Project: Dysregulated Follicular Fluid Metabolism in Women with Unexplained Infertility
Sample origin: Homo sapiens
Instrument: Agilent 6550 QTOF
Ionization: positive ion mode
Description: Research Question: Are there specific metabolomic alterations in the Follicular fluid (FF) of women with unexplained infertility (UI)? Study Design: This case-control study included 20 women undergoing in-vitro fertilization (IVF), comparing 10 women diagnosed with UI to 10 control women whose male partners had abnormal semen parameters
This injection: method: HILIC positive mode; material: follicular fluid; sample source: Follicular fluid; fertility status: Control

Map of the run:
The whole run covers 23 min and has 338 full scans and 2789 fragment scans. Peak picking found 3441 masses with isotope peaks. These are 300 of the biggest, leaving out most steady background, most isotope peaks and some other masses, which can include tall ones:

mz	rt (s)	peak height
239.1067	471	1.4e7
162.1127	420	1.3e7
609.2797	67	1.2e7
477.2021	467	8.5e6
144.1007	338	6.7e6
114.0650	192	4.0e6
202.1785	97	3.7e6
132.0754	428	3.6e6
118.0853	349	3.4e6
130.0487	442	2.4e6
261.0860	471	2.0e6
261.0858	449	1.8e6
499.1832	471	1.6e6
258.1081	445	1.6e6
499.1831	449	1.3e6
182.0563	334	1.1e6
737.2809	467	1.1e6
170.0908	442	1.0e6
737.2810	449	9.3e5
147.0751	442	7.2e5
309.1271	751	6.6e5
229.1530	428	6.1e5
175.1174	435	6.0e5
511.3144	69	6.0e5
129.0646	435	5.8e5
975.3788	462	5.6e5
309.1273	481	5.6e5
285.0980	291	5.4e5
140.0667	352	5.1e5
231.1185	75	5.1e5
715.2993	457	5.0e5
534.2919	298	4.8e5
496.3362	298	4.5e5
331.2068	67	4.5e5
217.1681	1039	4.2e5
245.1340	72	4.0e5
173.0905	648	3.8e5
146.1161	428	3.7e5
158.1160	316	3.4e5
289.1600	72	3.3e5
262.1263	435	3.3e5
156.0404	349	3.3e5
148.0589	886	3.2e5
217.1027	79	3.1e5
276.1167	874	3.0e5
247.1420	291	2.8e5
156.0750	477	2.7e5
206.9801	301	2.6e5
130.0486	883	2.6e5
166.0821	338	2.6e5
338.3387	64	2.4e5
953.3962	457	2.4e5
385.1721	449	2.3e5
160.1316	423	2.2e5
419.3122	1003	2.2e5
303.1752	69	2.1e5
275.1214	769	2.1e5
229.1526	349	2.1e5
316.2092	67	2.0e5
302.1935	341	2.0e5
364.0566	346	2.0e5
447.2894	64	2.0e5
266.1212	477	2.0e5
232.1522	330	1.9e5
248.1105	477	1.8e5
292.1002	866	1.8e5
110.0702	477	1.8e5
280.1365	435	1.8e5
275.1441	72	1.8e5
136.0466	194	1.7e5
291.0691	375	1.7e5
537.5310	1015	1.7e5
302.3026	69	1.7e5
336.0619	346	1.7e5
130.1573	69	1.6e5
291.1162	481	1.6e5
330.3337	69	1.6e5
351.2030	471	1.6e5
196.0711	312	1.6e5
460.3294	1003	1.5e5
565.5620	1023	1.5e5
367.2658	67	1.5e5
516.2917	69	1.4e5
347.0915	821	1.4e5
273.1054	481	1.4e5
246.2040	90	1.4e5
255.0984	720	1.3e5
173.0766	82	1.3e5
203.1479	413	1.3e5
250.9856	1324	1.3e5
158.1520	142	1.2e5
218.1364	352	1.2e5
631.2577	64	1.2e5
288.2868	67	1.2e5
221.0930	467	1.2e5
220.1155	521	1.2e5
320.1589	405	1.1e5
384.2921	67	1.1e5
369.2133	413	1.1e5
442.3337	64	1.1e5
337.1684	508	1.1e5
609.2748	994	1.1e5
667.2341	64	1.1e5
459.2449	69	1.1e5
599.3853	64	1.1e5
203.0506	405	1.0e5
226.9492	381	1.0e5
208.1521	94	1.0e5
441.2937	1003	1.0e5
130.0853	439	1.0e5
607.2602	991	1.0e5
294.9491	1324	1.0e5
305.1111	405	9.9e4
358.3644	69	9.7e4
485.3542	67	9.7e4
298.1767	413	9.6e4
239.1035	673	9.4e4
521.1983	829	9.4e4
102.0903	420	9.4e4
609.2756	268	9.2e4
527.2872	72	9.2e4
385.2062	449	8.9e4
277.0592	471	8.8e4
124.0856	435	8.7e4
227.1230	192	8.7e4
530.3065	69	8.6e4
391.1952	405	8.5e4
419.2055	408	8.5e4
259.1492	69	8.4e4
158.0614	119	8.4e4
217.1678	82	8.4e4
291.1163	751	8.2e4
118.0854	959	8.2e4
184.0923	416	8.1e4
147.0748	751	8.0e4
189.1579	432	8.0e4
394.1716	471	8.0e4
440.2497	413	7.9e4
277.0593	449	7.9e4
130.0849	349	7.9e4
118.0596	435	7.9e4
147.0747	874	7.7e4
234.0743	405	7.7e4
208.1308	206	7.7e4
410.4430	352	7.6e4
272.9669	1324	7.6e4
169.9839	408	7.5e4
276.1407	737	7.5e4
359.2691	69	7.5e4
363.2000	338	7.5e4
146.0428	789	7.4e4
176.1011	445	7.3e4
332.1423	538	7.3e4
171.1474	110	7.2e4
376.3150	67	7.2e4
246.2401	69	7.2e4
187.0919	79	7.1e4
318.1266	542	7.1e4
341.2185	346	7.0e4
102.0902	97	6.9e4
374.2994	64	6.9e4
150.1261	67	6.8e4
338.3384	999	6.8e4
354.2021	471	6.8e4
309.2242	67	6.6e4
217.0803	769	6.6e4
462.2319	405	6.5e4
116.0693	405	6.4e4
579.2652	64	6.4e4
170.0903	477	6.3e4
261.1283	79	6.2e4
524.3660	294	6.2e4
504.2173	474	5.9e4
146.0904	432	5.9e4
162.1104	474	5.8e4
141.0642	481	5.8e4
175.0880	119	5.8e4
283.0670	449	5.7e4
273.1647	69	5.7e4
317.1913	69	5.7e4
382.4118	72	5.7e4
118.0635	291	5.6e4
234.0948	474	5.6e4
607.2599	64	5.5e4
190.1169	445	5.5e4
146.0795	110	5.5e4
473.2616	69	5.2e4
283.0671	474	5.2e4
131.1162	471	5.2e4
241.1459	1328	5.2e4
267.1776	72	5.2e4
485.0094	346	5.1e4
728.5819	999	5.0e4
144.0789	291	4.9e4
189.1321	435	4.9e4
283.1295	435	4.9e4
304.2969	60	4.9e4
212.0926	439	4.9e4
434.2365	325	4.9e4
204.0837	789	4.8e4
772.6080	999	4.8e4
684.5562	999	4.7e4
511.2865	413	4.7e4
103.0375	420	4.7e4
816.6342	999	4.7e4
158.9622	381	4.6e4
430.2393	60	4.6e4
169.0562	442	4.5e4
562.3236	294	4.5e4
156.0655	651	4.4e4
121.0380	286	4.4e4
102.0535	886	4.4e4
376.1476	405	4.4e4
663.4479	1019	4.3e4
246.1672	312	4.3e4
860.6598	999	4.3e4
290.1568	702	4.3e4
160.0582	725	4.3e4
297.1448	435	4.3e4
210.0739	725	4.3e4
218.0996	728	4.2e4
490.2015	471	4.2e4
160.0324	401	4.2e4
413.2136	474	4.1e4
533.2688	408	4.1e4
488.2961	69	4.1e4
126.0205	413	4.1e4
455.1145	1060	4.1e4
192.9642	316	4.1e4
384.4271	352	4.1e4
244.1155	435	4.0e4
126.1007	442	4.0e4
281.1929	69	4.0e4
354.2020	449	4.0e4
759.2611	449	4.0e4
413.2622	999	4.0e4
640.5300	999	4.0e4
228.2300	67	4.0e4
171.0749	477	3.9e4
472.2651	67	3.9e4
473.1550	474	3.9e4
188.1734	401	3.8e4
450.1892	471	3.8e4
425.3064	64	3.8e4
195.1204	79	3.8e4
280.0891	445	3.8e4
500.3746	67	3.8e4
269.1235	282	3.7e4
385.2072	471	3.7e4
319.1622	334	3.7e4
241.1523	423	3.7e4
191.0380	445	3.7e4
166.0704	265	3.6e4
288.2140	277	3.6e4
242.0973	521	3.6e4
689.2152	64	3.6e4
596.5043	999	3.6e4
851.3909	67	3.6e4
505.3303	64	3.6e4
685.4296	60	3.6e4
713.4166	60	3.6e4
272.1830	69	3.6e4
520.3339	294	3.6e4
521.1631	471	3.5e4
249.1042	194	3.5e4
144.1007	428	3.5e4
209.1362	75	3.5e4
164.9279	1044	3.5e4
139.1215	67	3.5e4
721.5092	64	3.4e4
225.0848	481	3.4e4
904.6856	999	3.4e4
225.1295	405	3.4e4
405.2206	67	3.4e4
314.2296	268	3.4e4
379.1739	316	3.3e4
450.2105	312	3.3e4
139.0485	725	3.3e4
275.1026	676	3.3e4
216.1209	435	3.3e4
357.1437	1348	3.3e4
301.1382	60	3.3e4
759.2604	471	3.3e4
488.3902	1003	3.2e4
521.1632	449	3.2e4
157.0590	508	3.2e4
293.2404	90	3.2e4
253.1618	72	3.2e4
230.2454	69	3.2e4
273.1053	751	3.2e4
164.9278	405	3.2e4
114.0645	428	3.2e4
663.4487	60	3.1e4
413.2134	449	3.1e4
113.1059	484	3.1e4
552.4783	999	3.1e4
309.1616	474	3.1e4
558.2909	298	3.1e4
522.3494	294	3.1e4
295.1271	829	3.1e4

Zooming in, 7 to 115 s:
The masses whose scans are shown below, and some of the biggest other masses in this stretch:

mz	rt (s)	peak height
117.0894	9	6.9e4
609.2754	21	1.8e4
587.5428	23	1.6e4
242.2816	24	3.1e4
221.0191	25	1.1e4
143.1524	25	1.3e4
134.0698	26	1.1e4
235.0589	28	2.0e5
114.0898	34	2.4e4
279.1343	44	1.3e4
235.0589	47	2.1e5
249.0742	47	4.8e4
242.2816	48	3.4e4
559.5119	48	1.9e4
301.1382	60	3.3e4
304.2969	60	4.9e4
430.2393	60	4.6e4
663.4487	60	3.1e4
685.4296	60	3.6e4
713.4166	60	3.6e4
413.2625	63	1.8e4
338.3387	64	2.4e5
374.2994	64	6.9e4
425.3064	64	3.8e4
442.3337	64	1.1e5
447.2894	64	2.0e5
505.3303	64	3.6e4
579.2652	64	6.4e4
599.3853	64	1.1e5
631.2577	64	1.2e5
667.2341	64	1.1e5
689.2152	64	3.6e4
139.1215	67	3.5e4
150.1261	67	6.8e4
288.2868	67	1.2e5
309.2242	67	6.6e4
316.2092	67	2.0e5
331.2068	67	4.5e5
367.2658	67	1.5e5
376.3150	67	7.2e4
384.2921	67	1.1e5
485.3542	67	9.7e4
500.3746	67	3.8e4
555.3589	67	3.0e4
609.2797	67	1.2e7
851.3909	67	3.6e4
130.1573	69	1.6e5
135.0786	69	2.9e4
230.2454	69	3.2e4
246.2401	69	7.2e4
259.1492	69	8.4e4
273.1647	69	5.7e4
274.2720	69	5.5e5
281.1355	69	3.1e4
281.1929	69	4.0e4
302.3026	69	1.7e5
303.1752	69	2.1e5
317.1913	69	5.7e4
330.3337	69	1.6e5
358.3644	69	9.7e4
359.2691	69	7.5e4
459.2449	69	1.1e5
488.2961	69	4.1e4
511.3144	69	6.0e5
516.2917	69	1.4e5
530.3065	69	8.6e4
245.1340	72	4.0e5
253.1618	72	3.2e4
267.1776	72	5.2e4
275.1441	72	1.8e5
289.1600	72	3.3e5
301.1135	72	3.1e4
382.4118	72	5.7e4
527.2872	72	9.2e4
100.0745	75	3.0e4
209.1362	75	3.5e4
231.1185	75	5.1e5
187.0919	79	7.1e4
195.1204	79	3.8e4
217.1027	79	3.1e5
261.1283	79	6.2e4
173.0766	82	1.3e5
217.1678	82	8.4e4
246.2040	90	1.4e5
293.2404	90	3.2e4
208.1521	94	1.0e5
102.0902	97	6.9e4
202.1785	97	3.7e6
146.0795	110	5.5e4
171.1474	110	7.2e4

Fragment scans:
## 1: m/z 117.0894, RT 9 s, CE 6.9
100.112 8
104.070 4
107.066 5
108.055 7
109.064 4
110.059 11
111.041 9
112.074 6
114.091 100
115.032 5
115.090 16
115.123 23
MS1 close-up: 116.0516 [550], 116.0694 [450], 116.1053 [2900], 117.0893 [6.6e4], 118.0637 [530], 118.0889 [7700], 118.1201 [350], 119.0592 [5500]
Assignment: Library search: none. Formula: undetermined.

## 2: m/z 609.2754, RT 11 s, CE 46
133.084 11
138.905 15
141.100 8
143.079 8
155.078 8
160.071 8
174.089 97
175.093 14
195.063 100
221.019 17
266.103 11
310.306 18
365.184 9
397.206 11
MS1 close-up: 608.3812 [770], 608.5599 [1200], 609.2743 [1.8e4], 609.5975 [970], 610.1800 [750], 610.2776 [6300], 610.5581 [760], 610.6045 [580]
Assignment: [M+H]+ of C33H40N2O9: Reserpine, COC(=O)C1C2CC3c4[nH]c5cc(OC)ccc5c4CCN3CC2CC(OC(=O)c2cc(OC)c(OC)c(OC)c2)C1OC, or an isomer much like it. (p = 0.94).
Candidates for C33H40N2O9 [M+H]+, with the chance of each: 36% Reserpine, COC(=O)C1C2CC3c4[nH]c5cc(OC)ccc5c4CCN3CC2CC(OC(=O)c2cc(OC)c(OC)c(OC)c2)C1OC; 12% Methoserpidine, COC(=O)C1C2CC3c4[nH]c5ccc(OC)cc5c4CCN3CC2CC(OC(=O)c2cc(OC)c(OC)c(OC)c2)C1OC; 52% none of these
Annotated peaks: 141.100 = C7H13N2O+; 174.089 = C11H12NO+; 195.063 = C10H11O4+; 266.103 = C16H14N2O2+•; 365.184 = C22H25N2O3+; 397.206 = C20H31NO7+•

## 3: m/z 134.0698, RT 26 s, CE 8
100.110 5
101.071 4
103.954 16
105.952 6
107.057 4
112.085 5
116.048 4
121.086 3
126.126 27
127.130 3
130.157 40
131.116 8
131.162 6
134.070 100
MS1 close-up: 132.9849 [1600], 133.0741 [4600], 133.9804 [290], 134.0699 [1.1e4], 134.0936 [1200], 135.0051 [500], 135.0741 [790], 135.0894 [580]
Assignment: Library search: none. Formula: undetermined. Small ions: 101.071 C4H9N2O+.

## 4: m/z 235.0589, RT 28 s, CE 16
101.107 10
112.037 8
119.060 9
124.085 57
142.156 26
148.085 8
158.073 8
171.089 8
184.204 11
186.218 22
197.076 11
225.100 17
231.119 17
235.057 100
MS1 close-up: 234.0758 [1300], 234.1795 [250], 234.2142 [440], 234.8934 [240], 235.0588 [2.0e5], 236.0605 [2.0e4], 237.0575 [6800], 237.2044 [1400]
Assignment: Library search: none. Formula: undetermined. Small ions: 119.060 C7H7N2+.

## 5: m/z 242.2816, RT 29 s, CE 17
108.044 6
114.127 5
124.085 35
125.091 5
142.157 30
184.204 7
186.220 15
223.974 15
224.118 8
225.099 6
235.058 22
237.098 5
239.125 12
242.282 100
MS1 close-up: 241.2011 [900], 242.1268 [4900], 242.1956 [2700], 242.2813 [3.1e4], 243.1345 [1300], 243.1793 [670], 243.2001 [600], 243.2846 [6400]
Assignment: Ion formula probably C16H36N+.

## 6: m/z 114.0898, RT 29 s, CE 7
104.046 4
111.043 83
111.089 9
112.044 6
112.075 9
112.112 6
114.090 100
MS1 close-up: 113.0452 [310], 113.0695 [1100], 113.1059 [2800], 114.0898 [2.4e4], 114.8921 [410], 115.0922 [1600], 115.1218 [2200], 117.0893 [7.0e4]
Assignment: Ion formula probably C6H12NO+. Possibly formed in the source.

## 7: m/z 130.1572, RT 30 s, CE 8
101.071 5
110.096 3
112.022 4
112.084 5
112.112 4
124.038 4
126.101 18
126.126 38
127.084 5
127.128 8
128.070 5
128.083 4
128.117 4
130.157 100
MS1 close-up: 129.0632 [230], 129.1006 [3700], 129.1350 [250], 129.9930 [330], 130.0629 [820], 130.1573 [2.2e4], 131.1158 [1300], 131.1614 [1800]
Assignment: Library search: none. Formula: undetermined.

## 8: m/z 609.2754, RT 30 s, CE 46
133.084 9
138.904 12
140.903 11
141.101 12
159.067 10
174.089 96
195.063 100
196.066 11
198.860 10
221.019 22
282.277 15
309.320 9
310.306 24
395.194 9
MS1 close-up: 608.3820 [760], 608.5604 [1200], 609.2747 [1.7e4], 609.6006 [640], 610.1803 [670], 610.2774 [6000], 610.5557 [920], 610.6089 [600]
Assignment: [M+H]+ of C33H40N2O9: Reserpine, COC(=O)C1C2CC3c4[nH]c5cc(OC)ccc5c4CCN3CC2CC(OC(=O)c2cc(OC)c(OC)c(OC)c2)C1OC, or an isomer much like it. (p = 0.94).
Candidates for C33H40N2O9 [M+H]+, with the chance of each: 35% Reserpine, COC(=O)C1C2CC3c4[nH]c5cc(OC)ccc5c4CCN3CC2CC(OC(=O)c2cc(OC)c(OC)c(OC)c2)C1OC; 12% Methoserpidine, COC(=O)C1C2CC3c4[nH]c5ccc(OC)cc5c4CCN3CC2CC(OC(=O)c2cc(OC)c(OC)c(OC)c2)C1OC; 53% none of these
Annotated peaks: 141.101 = C7H13N2O+; 159.067 = C10H9NO+•; 174.089 = C11H12NO+; 195.063 = C10H11O4+; 395.194 = C23H27N2O4+

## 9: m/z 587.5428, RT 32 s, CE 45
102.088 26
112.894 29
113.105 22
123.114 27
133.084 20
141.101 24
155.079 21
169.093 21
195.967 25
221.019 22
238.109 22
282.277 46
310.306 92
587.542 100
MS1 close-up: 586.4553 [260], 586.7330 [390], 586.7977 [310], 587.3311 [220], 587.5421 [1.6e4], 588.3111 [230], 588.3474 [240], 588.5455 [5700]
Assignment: Composition C36H72N2NaO2+; not identified further. This ion alone may not settle the call.

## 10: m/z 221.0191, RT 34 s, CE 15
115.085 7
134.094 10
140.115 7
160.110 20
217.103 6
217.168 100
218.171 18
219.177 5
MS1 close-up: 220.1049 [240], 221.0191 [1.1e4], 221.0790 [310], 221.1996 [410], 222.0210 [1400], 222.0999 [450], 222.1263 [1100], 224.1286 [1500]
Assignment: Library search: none. Formula: undetermined.

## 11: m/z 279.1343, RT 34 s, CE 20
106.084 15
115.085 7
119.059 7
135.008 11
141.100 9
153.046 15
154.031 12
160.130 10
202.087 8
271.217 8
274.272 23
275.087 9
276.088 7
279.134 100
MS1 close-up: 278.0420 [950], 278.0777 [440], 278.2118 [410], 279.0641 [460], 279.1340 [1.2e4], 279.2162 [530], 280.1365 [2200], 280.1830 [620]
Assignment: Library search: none. Formula: undetermined. Small ions: 119.059 C7H7N2+, 115.085 C5H11N2O+.

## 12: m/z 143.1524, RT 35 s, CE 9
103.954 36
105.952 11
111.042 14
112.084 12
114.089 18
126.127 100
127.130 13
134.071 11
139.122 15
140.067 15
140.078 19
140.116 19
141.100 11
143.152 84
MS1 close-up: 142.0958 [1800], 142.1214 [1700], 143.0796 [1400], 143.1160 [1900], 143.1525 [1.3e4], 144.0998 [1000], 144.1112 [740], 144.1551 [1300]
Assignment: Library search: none. Formula: undetermined. Mass differences fit NH3 to 126.127. Small ions: 126.127 C8H16N+.

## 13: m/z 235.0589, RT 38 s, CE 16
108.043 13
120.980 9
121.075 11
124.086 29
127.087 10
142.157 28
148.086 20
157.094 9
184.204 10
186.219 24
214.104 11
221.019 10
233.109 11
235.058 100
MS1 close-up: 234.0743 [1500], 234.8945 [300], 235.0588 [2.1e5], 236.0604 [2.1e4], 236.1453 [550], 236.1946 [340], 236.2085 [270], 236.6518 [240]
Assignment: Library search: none. Formula: undetermined. Small ions: 124.086 C6H10N3+.

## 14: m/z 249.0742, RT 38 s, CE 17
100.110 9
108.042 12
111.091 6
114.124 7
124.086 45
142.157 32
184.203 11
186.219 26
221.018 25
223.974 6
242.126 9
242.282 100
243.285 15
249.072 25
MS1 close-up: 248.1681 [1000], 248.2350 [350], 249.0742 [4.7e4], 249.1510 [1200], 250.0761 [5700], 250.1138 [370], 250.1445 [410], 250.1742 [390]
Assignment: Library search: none. Formula: undetermined. Small ions: 124.086 C6H10N3+, 111.091 C6H11N2+.

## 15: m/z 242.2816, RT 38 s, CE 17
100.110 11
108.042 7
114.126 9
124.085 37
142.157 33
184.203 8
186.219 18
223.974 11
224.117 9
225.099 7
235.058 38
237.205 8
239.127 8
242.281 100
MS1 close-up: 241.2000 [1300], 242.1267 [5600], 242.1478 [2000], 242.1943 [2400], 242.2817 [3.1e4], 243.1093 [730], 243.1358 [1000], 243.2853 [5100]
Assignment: Ion formula probably C16H36N+.

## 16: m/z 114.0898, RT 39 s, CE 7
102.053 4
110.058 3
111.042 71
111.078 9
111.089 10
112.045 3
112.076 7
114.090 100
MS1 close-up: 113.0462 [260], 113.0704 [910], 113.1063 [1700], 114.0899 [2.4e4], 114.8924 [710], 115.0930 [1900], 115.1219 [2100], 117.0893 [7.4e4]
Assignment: Ion formula probably C6H12NO+. Possibly formed in the source.

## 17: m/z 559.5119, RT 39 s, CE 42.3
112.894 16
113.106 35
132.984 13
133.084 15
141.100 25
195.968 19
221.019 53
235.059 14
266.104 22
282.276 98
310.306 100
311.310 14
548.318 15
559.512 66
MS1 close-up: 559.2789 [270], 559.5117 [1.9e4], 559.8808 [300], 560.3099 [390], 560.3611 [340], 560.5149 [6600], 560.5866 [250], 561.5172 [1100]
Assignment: Composition C34H68N2NaO2+; not identified further. This ion alone may not settle the call.

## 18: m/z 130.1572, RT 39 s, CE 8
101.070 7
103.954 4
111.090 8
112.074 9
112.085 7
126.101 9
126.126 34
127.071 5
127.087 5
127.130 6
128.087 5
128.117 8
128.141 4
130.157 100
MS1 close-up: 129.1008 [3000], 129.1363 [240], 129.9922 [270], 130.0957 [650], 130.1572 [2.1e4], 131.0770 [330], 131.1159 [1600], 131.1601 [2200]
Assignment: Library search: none. Formula: undetermined.

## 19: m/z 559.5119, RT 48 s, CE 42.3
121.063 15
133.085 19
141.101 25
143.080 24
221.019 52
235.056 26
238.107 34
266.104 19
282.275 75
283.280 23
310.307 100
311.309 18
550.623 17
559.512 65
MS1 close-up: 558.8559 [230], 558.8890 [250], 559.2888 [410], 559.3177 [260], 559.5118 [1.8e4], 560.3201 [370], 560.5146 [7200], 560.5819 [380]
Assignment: Ion C34H68N2NaO2+, likely [M+Na]+ of C34H68N2O2; structure open. This ion alone may not settle the call. (p = 0.90).
Annotated peaks: 121.063 = C8H9O+; 141.101 = C7H13N2O+; 143.080 = C6H11N2O2+; 282.275 = C18H36NO+; 310.307 = C20H40NO+; 559.512 = precursor

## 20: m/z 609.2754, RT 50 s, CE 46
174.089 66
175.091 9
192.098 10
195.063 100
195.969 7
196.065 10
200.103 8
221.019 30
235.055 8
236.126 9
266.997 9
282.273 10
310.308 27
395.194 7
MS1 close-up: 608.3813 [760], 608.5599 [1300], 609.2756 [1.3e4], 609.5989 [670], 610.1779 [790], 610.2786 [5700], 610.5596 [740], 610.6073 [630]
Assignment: [M+H]+ of C33H40N2O9: Reserpine, COC(=O)C1C2CC3c4[nH]c5cc(OC)ccc5c4CCN3CC2CC(OC(=O)c2cc(OC)c(OC)c(OC)c2)C1OC, or an isomer much like it. (p = 0.95).
Candidates for C33H40N2O9 [M+H]+, with the chance of each: 36% Reserpine, COC(=O)C1C2CC3c4[nH]c5cc(OC)ccc5c4CCN3CC2CC(OC(=O)c2cc(OC)c(OC)c(OC)c2)C1OC; 12% Methoserpidine, COC(=O)C1C2CC3c4[nH]c5ccc(OC)cc5c4CCN3CC2CC(OC(=O)c2cc(OC)c(OC)c(OC)c2)C1OC; 52% none of these
Annotated peaks: 174.089 = C11H12NO+; 195.063 = C10H11O4+; 235.055 = C7H11N2O7+; 236.126 = C13H18NO3+; 395.194 = C23H27N2O4+

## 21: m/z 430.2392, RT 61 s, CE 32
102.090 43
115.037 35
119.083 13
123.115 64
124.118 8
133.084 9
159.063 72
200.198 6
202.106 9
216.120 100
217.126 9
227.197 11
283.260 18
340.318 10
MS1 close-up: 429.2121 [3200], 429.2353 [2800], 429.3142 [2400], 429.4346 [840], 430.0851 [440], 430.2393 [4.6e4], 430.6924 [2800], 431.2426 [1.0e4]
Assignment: [M+H]+ of C21H35NO8; a weak lead is COC(=O)CCC(=O)OCCN1C(C)(C)CC(OC(=O)CCC(=O)OC)CC1(C)C or something close to it. (p = 0.52).
Candidates for C21H35NO8 [M+H]+, with the chance of each: 42% COC(=O)CCC(=O)OCCN1C(C)(C)CC(OC(=O)CCC(=O)OC)CC1(C)C; 58% none of these
Annotated peaks: 102.090 = C5H12NO+; 115.037 = C5H7O3+; 123.115 = C9H15+; 133.084 = C6H13O3+; 159.063 = C7H11O4+; 202.106 = C9H16NO4+; 216.120 = C10H18NO4+; 227.197 = C14H27O2+; 283.260 = C18H35O2+

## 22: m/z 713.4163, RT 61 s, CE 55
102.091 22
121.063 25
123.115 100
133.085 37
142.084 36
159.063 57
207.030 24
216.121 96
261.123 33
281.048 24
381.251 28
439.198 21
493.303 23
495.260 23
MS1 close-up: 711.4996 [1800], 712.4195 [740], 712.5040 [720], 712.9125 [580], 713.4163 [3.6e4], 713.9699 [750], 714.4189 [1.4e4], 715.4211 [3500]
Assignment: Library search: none. Formula: undetermined. Small ions: 123.115 C9H15+.

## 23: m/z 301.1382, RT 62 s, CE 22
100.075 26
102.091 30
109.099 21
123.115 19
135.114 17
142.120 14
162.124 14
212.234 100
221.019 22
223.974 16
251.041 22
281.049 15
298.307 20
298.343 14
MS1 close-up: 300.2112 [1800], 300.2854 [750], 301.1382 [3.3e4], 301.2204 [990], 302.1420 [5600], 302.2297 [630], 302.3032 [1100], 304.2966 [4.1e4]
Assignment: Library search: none. Formula: undetermined. Small ions: 123.115 C9H15+.

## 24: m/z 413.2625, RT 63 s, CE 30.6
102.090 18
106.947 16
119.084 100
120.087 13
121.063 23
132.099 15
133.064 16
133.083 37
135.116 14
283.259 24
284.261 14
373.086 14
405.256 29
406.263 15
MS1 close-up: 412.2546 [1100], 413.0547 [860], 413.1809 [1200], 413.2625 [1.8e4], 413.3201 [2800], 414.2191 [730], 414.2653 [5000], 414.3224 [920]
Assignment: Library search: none. Formula: undetermined. Small ions: 135.116 C10H15+, 119.084 C9H11+.

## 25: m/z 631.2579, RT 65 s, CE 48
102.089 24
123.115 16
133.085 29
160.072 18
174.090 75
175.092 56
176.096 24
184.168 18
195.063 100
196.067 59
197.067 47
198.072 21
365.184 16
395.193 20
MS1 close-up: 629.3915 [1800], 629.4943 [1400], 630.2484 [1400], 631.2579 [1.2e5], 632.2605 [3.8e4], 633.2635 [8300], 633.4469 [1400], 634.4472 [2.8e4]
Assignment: This mass peaks at the same time as that of scan 20, and the two masses fit one molecule, C33H40N2O9, as [M+H]+ there and [M+Na]+ here. Tentatively Reserpine, COC(=O)C1C2CC3c4[nH]c5cc(OC)ccc5c4CCN3CC2CC(OC(=O)c2cc(OC)c(OC)c(OC)c2)C1OC (C33H40N2O9, [M+Na]+). (p = 0.57).
Candidates for C33H40N2O9 [M+Na]+, with the chance of each: 57% Reserpine, COC(=O)C1C2CC3c4[nH]c5cc(OC)ccc5c4CCN3CC2CC(OC(=O)c2cc(OC)c(OC)c(OC)c2)C1OC; 43% none of these
Annotated peaks: 123.115 = C9H15+; 160.072 = C8H11NNaO+; 174.090 = C11H12NO+; 184.168 = C11H22NO+; 195.063 = C10H11O4+; 197.067 = C10H10N2NaO+

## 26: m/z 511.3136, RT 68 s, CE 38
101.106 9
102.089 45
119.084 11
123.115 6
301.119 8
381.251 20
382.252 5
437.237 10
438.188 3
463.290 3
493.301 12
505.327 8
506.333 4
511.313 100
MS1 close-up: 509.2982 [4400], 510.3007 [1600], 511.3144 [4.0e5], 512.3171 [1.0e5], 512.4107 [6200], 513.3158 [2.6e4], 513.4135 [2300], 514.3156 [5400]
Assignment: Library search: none. Candidate ion formulas, none certain: C22H47N4O7S+, score 0.39. Mass differences fit H2O to 493.301. Small ions: 123.115 C9H15+, 119.084 C9H11+, 101.106 C5H13N2+.

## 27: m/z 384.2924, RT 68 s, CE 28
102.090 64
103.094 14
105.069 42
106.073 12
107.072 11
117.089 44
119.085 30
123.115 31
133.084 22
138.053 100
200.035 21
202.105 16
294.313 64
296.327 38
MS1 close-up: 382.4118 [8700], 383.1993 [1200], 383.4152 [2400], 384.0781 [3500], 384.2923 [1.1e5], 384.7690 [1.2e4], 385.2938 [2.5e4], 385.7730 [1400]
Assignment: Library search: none. Formula: undetermined. Small ions: 119.085 C9H11+, 105.069 C8H9+.

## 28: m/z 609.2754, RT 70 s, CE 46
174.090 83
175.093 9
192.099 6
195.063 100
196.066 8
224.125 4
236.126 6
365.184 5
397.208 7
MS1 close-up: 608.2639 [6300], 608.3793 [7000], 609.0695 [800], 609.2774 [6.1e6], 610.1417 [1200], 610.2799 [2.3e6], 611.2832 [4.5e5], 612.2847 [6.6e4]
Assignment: [M+H]+ of Reserpine (C33H40N2O9); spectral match. COC(=O)C1C2CC3c4[nH]c5cc(OC)ccc5c4CCN3CC2CC(OC(=O)c2cc(OC)c(OC)c(OC)c2)C1OC. (Yohimbine alkaloids).
Annotated peaks: 174.090 = C11H12NO+; 192.099 = C11H14NO2+; 195.063 = C10H11O4+; 224.125 = C12H18NO3+; 236.126 = C13H18NO3+; 365.184 = C22H25N2O3+; 397.208 = C23H29N2O4+

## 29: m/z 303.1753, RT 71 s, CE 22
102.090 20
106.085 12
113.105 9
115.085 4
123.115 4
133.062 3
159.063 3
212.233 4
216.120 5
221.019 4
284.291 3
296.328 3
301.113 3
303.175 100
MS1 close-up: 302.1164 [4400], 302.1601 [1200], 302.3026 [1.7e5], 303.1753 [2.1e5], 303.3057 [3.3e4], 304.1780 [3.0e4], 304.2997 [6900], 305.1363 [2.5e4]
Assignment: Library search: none. Formula: undetermined. Small ions: 123.115 C9H15+, 106.085 C4H12NO2+.

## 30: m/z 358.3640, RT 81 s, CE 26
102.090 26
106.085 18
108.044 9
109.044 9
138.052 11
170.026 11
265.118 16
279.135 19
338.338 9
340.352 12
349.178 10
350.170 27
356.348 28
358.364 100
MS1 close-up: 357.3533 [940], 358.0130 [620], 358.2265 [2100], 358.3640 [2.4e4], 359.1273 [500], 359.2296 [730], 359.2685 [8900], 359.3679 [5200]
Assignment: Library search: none. Formula: undetermined. Mass differences fit H2O to 340.352. Small ions: 108.044 C6H6NO+, 106.085 C4H12NO2+.

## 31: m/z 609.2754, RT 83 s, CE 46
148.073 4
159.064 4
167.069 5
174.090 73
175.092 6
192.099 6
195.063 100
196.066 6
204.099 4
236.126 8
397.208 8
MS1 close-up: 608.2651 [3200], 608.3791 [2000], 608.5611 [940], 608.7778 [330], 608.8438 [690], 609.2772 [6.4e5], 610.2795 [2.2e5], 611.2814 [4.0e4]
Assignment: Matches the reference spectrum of Reserpine. Formula C33H40N2O9, ion [M+H]+, structure COC(=O)C1C2CC3c4[nH]c5cc(OC)ccc5c4CCN3CC2CC(OC(=O)c2cc(OC)c(OC)c(OC)c2)C1OC. Belongs to Yohimbine alkaloids.
Annotated peaks: 159.064 = C7H11O4+; 167.069 = C9H11O3+; 174.090 = C11H12NO+; 195.063 = C10H11O4+; 236.126 = C13H18NO3+; 397.208 = C23H29N2O4+

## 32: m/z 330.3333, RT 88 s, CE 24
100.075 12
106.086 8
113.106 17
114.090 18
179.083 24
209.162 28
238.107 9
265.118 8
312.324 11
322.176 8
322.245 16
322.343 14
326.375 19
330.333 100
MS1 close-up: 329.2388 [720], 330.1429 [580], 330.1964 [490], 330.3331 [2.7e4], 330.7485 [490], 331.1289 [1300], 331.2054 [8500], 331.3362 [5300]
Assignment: Ion formula probably C20H44NO2+. A better scan would help confirm this.

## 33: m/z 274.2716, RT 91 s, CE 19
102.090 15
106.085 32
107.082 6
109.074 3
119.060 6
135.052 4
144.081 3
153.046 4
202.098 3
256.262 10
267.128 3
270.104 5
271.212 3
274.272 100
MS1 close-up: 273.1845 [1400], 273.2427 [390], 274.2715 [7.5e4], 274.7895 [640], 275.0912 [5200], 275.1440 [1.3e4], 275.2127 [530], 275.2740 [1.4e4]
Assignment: Ion formula probably C16H36NO2+. (p = 0.87).
Annotated peaks: 256.262 = C16H34NO+ (loss of H2O); 274.272 = precursor

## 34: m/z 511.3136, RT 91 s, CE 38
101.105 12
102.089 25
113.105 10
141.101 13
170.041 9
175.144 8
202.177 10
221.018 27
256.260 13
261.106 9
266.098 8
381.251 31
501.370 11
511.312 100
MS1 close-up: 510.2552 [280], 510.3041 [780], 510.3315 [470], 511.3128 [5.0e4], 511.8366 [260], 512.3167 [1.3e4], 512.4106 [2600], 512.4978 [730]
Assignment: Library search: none. Formula: undetermined. Small ions: 141.101 C7H13N2O+.

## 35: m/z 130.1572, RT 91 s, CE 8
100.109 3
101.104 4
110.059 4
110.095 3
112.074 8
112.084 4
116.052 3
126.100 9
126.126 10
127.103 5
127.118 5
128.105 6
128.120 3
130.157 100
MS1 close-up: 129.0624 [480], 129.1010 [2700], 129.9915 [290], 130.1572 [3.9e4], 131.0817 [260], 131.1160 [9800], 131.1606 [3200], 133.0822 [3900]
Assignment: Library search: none. Formula: undetermined.

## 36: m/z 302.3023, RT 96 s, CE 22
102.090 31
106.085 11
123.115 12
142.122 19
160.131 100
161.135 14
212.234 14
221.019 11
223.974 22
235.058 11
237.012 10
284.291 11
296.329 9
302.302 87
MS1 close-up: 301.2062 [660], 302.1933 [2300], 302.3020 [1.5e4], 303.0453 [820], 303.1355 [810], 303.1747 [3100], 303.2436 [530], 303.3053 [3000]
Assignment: Ion formula probably C18H40NO2+. A better scan would help confirm this. (p = 0.84).
Annotated peaks: 102.090 = C5H12NO+; 106.085 = C4H12NO2+; 142.122 = C8H16NO+; 160.131 = C8H18NO2+; 284.291 = C18H38NO+ (loss of H2O); 302.302 = precursor

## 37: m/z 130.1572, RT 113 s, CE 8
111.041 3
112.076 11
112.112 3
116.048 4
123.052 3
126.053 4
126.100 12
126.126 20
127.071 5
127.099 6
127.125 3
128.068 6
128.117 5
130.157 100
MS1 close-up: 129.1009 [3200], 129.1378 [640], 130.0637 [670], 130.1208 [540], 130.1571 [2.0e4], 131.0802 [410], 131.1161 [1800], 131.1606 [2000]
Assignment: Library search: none. Formula: undetermined.

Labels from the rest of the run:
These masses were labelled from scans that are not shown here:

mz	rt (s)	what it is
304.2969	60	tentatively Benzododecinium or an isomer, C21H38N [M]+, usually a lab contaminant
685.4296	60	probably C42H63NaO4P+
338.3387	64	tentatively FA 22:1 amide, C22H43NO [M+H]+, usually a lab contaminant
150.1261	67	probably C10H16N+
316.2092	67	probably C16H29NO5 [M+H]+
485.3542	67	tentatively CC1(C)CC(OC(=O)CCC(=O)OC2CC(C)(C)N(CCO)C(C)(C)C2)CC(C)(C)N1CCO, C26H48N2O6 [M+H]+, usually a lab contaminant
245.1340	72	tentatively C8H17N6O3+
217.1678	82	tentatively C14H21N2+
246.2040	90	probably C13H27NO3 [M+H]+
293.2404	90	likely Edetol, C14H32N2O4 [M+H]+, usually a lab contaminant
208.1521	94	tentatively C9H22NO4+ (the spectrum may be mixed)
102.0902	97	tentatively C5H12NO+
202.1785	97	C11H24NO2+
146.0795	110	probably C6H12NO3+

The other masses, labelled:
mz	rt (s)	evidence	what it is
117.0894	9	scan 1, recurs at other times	not assigned (perhaps background, or a peak's tail)
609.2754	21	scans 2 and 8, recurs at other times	Reserpine or an isomer, C33H40N2O9 [M+H]+, often an added standard (perhaps background, or a peak's tail)
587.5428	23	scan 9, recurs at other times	probably C36H72N2NaO2+ (perhaps background, or a peak's tail)
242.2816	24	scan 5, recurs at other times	tentatively C16H36N+ (perhaps background, or a peak's tail)
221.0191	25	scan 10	not assigned
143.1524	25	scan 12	not assigned
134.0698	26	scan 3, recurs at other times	not assigned (perhaps background, or a peak's tail)
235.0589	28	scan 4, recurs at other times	not assigned (perhaps background, or a peak's tail)
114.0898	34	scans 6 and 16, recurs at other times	tentatively C6H12NO+ (perhaps background, or a peak's tail)
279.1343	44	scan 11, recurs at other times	not assigned (perhaps background, or a peak's tail)
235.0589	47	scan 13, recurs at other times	not assigned (perhaps background, or a peak's tail)
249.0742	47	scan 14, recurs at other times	not assigned (perhaps background, or a peak's tail)
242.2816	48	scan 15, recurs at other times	tentatively C16H36N+ (perhaps background, or a peak's tail)
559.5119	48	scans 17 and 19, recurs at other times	probably C34H68N2O2 [M+Na]+ (perhaps background, or a peak's tail)
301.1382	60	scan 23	not assigned
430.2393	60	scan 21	tentatively COC(=O)CCC(=O)OCCN1C(C)(C)CC(OC(=O)CCC(=O)OC)CC1(C)C or an isomer, C21H35NO8 [M+H]+, usually a lab contaminant
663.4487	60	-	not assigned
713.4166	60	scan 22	not assigned
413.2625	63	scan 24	not assigned
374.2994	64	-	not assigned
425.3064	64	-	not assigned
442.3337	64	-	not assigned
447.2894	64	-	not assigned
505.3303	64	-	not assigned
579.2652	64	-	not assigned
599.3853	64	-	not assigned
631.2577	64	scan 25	tentatively Reserpine, C33H40N2O9 [M+Na]+, often an added standard
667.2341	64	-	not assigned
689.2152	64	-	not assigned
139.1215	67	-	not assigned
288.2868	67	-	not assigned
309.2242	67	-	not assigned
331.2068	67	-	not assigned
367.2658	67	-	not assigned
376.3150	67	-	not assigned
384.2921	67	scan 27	not assigned
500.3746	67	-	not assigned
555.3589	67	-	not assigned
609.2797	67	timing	probably [M+H]+ of the molecule that gives 631.2577 (tentatively Reserpine), often an added standard
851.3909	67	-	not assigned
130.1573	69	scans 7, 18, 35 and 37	not assigned
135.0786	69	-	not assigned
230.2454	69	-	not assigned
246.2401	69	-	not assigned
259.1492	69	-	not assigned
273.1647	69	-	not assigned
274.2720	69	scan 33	tentatively C16H36NO2+
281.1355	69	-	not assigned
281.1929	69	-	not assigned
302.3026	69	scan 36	tentatively C18H40NO2+
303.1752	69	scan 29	not assigned
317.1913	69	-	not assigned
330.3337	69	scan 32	tentatively C20H44NO2+
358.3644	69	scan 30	not assigned
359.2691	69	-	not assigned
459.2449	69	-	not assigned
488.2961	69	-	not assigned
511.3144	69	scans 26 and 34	not assigned
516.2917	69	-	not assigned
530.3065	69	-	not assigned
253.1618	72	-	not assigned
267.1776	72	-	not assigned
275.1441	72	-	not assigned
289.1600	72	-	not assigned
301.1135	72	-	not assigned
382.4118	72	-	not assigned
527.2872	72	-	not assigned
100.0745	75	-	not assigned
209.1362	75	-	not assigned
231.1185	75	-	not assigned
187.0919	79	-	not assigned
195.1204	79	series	probably an ethoxylated polymer, in a series with steps of C2H4O
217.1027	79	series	probably an ethoxylated polymer, in a series with steps of C2H4O
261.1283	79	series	probably an ethoxylated polymer, in a series with steps of C2H4O
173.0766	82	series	probably an ethoxylated polymer, in a series with steps of C2H4O
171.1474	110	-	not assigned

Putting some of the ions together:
- At 64 s, 2 masses probably come from one molecule, tentatively Reserpine (C33H40N2O9), often an added standard: 631.2577 [M+Na]+ and 609.2797 [M+H]+.